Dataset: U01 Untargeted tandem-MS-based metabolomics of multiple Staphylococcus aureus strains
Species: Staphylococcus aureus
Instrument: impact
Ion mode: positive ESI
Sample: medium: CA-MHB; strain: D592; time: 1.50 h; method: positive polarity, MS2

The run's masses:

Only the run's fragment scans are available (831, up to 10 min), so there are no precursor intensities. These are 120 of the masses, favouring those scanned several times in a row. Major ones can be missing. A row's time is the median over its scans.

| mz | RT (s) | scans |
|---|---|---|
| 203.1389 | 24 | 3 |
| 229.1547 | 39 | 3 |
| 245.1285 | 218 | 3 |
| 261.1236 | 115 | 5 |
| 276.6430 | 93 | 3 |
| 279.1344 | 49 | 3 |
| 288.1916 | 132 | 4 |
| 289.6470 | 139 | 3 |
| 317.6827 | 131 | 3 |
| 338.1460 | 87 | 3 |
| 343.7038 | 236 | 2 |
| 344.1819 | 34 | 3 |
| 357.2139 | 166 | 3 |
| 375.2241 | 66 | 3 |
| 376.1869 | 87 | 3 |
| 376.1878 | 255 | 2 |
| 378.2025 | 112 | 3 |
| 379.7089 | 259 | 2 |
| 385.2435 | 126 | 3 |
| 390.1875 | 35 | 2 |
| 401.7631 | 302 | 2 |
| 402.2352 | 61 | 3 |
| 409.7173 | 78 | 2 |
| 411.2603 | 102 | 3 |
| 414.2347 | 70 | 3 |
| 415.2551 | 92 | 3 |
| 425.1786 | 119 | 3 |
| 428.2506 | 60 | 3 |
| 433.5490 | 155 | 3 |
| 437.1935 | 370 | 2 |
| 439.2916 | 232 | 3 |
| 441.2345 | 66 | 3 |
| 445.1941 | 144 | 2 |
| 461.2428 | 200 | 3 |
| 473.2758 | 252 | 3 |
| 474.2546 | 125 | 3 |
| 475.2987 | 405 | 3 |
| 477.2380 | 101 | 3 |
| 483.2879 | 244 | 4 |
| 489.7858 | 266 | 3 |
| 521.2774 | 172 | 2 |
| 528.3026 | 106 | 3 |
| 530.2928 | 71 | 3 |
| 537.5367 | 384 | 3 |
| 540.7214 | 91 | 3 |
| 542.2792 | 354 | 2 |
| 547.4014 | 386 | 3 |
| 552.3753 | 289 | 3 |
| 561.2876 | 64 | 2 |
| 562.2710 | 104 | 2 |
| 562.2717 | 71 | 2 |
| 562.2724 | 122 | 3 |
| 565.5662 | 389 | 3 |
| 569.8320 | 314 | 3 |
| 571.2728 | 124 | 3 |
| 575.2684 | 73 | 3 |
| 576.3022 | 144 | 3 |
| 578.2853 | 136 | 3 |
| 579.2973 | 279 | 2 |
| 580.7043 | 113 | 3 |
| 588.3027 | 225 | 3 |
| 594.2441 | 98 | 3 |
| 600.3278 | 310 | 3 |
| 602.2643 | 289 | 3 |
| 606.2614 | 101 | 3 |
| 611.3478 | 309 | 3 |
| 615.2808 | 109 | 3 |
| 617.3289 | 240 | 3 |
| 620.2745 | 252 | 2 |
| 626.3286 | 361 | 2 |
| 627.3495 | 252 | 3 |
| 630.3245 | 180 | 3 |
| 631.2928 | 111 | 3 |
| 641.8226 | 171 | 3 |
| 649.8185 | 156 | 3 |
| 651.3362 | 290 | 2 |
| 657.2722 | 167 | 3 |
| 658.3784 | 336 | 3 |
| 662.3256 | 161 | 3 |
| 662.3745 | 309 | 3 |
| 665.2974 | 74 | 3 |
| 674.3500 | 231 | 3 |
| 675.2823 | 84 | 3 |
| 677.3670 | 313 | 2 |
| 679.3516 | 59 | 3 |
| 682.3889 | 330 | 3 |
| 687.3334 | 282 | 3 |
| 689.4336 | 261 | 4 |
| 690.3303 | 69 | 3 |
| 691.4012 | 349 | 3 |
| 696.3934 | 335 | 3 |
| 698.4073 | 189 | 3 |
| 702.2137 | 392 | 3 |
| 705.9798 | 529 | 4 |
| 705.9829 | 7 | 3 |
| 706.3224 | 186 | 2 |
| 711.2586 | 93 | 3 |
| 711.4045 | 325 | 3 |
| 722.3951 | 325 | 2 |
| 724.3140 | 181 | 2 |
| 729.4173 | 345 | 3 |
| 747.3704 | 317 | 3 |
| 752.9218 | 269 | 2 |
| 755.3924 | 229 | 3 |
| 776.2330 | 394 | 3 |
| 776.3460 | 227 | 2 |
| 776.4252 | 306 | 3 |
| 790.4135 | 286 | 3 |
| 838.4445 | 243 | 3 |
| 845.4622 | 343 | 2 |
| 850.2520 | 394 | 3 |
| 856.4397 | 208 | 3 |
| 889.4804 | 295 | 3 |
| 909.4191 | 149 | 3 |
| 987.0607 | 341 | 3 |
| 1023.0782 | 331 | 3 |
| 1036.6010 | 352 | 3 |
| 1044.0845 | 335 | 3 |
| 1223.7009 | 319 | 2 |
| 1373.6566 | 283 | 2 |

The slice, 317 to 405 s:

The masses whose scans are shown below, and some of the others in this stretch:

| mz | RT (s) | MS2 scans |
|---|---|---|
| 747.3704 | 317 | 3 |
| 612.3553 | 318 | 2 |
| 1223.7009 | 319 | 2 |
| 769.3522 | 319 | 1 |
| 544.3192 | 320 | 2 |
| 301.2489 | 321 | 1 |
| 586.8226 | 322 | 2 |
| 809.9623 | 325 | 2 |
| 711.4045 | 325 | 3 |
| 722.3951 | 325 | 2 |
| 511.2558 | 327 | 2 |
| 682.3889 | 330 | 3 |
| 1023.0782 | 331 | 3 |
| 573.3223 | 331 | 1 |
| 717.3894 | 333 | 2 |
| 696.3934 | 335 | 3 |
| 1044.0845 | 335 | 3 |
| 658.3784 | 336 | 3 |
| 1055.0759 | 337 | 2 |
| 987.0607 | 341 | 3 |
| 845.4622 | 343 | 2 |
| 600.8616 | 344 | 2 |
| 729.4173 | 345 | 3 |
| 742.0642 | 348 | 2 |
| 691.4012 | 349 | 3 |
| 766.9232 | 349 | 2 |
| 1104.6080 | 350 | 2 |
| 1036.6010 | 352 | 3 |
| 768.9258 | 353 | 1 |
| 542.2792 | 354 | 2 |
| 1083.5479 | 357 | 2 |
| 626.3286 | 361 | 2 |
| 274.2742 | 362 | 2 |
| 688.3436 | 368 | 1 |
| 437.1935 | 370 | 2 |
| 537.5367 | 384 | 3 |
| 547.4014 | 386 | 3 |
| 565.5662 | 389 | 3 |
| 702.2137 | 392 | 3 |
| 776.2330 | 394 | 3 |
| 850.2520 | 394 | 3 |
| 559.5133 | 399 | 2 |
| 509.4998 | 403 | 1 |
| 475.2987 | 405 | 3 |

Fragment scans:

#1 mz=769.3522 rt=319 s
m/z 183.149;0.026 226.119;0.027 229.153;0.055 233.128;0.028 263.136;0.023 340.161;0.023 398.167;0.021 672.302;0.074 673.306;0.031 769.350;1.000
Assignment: C39H50N6NaO9+; most likely C39H50N6O9 as [M+Na]+. No structure assigned. Class: Polypeptides. This ion alone may not settle the call.
Fragment ions:
- 183.149: C10H19N2O+
- 769.350: precursor

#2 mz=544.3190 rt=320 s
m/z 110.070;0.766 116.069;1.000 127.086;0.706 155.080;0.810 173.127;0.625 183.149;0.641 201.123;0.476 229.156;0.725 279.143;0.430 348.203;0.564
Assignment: Small ions: 116.069 C5H10NO2+.

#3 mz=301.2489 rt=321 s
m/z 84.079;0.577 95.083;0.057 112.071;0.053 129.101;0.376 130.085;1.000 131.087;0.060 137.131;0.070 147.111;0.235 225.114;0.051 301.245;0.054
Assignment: Tentatively Lys-C10:0, CCCCCCCCCC(=O)NC(CCCCN)C(=O)O (C16H32N2O3, [M+H]+). Class: Carboxylic acids and derivatives.
Possible structures for C16H32N2O3 [M+H]+ (probability):
- 63% Lys-C10:0, CCCCCCCCCC(=O)NC(CCCCN)C(=O)O
- 37% none of these
Fragment ions:
- 84.079: C5H10N+
- 129.101: C6H13N2O+
- 130.085: C6H12NO2+
- 137.131: C10H17+
- 147.111: C6H15N2O2+
- 301.245: precursor

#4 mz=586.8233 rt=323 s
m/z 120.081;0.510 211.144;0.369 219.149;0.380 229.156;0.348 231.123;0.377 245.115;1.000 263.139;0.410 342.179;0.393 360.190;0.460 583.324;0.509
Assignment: Small ions: 120.081 C8H10N+.

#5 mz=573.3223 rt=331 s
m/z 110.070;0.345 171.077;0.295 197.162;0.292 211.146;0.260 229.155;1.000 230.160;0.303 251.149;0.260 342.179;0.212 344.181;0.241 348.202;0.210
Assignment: No annotation.

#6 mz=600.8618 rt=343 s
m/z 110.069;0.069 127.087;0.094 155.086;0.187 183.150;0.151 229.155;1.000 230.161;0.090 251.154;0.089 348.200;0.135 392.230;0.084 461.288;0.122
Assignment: Small ions: 155.086 C12H11+, 127.087 C6H11N2O+.

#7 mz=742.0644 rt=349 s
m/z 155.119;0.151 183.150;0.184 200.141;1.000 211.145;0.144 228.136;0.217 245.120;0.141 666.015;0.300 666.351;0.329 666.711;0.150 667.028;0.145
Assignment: Losses from the precursor: C2H5NO2 to 667.028.

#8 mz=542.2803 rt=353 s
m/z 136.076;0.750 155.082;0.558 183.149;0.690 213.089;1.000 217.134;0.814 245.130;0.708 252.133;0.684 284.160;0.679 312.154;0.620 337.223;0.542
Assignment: No confident match or formula.

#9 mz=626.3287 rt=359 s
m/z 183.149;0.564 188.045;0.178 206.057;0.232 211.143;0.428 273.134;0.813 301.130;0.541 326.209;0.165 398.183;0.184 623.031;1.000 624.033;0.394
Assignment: C31H44N7O7+; most likely C31H43N7O7 as [M+H]+. No structure assigned.
Fragment ions:
- 183.149: C10H19N2O+
- 188.045: C9H6N3O2+
- 211.143: C11H19N2O2+
- 398.183: C20H24N5O4+

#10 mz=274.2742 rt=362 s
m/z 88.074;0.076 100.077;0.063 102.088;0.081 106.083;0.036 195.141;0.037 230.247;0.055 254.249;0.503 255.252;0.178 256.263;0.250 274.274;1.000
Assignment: The ion is C16H36NO2+. This scan alone may not settle the call.

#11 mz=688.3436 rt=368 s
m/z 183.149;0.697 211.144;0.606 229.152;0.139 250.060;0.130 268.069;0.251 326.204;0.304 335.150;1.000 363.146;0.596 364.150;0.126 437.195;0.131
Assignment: Unassigned.

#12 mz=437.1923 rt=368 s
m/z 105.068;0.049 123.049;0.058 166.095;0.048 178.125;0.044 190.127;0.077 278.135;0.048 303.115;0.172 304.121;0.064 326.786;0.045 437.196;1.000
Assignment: C24H30NaO6+; most likely C24H30O6 as [M+Na]+. No structure assigned. This scan alone may not settle the call.
Possible structures for C24H30O6 [M+Na]+ (probability):
- 21% Dimethyldibenzylidene sorbitol, Cc1ccc(C2OC3COC(c4ccc(C)c(C)c4)OC3C(C(O)CO)O2)cc1C
- 5% CCc1ccc(C2OC3COC(c4ccc(CC)cc4)OC3C(C(O)CO)O2)cc1
- 4% Cc1ccc(C2OC3COC(c4ccc(C)cc4C)OC3C(C(O)CO)O2)c(C)c1
- 4% Cc1ccc(C2OCC(C3OC(c4ccc(C)c(C)c4)OC3C(O)CO)O2)cc1C
- 66% none of these

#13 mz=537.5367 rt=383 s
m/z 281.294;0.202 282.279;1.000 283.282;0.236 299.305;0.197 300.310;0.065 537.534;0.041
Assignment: Tentatively N-[2-(hexadecanoylamino)ethyl]hexadecanamide, CCCCCCCCCCCCCCCC(=O)NCCNC(=O)CCCCCCCCCCCCCCC or a related isomer (C34H68N2O2, [M+H]+). Class: Fatty Acyls.
Fragment ions:
- 281.294: C18H37N2+
- 282.279: C18H36NO+
- 299.305: C18H39N2O+
- 537.534: precursor

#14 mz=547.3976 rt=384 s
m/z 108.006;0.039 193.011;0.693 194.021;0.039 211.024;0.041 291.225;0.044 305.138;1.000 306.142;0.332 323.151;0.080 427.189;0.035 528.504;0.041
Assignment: C33H55O6+; most likely C33H54O6 as [M+H]+. No structure assigned. Class: Benzene and substituted derivatives.
Possible structures for C33H54O6 [M+H]+ (probability):
- 27% Tris(2-ethylhexyl)trimellitate, CCCCC(CC)COC(=O)c1ccc(C(=O)OCC(CC)CCCC)c(C(=O)OCC(CC)CCCC)c1
- 19% trioctyl benzene-1,2,4-tricarboxylate, CCCCCCCCOC(=O)c1ccc(C(=O)OCCCCCCCC)c(C(=O)OCCCCCCCC)c1
- 5% tris(6-methylheptyl) benzene-1,2,4-tricarboxylate, CC(C)CCCCCOC(=O)c1ccc(C(=O)OCCCCCC(C)C)c(C(=O)OCCCCCC(C)C)c1
- 4% trioctan-2-yl benzene-1,2,4-tricarboxylate, CCCCCCC(C)OC(=O)c1ccc(C(=O)OC(C)CCCCCC)c(C(=O)OC(C)CCCCCC)c1
- 45% none of these
Fragment ions:
- 193.011: C9H5O5+
- 211.024: C9H7O6+
- 305.138: C17H21O5+

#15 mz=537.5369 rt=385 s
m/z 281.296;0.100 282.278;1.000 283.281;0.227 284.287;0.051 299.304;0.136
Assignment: Tentatively N-[2-(hexadecanoylamino)ethyl]hexadecanamide, CCCCCCCCCCCCCCCC(=O)NCCNC(=O)CCCCCCCCCCCCCCC or a related isomer (C34H68N2O2, [M+H]+). Class: Fatty Acyls.
Fragment ions:
- 282.278: C18H36NO+
- 299.304: C18H39N2O+

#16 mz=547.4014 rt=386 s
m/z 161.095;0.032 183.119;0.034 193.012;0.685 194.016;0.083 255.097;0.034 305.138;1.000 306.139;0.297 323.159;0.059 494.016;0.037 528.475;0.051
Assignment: C33H55O6+; most likely C33H54O6 as [M+H]+. No structure assigned. This scan alone may not settle the call.
Possible structures for C33H54O6 [M+H]+ (probability):
- 25% Tris(2-ethylhexyl)trimellitate, CCCCC(CC)COC(=O)c1ccc(C(=O)OCC(CC)CCCC)c(C(=O)OCC(CC)CCCC)c1
- 17% trioctyl benzene-1,2,4-tricarboxylate, CCCCCCCCOC(=O)c1ccc(C(=O)OCCCCCCCC)c(C(=O)OCCCCCCCC)c1
- 4% tris(6-methylheptyl) benzene-1,2,4-tricarboxylate, CC(C)CCCCCOC(=O)c1ccc(C(=O)OCCCCCC(C)C)c(C(=O)OCCCCCC(C)C)c1
- 4% trioctan-2-yl benzene-1,2,4-tricarboxylate, CCCCCCC(C)OC(=O)c1ccc(C(=O)OC(C)CCCCCC)c(C(=O)OC(C)CCCCCC)c1
- 50% none of these
Fragment ions:
- 193.012: C9H5O5+
- 305.138: C17H21O5+

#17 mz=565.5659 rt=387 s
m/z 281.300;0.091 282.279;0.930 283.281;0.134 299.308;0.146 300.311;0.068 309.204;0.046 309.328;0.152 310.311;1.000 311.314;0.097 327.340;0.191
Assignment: Likely N-[2-(hexadecanoylamino)ethyl]octadecanamide, CCCCCCCCCCCCCCCCCC(=O)NCCNC(=O)CCCCCCCCCCCCCCC or a close isomer (C36H72N2O2, [M+H]+). This scan alone may not settle the call.
Fragment ions:
- 282.279: C18H36NO+
- 309.328: C20H41N2+
- 310.311: C20H40NO+

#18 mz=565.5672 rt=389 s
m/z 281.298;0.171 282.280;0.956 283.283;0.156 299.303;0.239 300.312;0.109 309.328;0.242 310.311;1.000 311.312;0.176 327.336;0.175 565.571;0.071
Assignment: Likely N-[2-(hexadecanoylamino)ethyl]octadecanamide, CCCCCCCCCCCCCCCCCC(=O)NCCNC(=O)CCCCCCCCCCCCCCC or a close isomer (C36H72N2O2, [M+H]+).
Fragment ions:
- 282.280: C18H36NO+
- 299.303: C18H39N2O+
- 310.311: C20H40NO+
- 327.336: C20H43N2O+

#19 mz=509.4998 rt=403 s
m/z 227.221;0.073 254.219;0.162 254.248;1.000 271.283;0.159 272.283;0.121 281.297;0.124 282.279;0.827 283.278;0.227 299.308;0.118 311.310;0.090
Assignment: C32H65N2O2+; most likely C32H64N2O2 as [M+H]+. No structure assigned. This scan alone may not settle the call.
Possible structures for C32H64N2O2 [M+H]+ (probability):
- 41% N-[2-(tetradecanoylamino)ethyl]hexadecanamide, CCCCCCCCCCCCCCCC(=O)NCCNC(=O)CCCCCCCCCCCCC
- 59% none of these
Fragment ions:
- 254.248: C16H32NO+
- 282.279: C18H36NO+

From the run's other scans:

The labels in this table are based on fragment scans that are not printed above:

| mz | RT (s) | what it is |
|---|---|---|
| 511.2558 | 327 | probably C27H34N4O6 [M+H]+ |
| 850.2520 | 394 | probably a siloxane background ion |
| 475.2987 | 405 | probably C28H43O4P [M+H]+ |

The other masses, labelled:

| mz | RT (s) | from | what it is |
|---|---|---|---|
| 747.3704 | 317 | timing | probably [M+H]+ of the molecule that gives 769.3522 (C39H50N6O9) |
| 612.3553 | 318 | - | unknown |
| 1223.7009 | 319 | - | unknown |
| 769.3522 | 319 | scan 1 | probably C39H50N6O9 [M+Na]+ |
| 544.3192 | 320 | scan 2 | unknown |
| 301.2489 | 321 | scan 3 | tentatively Lys-C10:0, C16H32N2O3 [M+H]+ |
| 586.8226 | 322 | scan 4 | unknown |
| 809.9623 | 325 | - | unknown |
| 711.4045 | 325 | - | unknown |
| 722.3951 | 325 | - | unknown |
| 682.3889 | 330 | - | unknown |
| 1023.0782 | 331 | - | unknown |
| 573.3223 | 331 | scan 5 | unknown |
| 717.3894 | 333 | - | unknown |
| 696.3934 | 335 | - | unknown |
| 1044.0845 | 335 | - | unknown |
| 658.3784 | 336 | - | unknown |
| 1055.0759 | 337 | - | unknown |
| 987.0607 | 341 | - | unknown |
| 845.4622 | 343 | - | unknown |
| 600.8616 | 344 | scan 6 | unknown |
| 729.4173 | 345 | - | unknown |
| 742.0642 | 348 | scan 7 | unknown |
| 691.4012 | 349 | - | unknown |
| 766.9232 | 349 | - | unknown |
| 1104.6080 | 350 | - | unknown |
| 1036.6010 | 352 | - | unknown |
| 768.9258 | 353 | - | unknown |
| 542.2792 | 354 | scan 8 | unknown |
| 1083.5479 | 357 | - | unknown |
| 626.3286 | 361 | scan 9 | probably C31H43N7O7 [M+H]+ |
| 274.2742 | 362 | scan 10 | probably C16H36NO2+ |
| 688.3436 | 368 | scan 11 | unknown |
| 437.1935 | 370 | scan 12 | probably C24H30O6 [M+Na]+ |
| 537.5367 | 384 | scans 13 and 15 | tentatively N-[2-(hexadecanoylamino)ethyl]hexadecanamide or an isomer, C34H68N2O2 [M+H]+, usually a lab contaminant |
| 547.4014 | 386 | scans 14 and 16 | probably C33H54O6 [M+H]+ |
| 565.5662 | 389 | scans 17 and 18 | likely N-[2-(hexadecanoylamino)ethyl]octadecanamide or an isomer, C36H72N2O2 [M+H]+, usually a lab contaminant |
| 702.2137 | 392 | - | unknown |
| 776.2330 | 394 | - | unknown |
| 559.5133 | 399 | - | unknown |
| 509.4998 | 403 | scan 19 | probably C32H64N2O2 [M+H]+ |

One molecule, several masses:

- At 319 s, 2 masses probably come from one molecule, C39H50N6O9: 769.3522 [M+Na]+ and 747.3704 [M+H]+.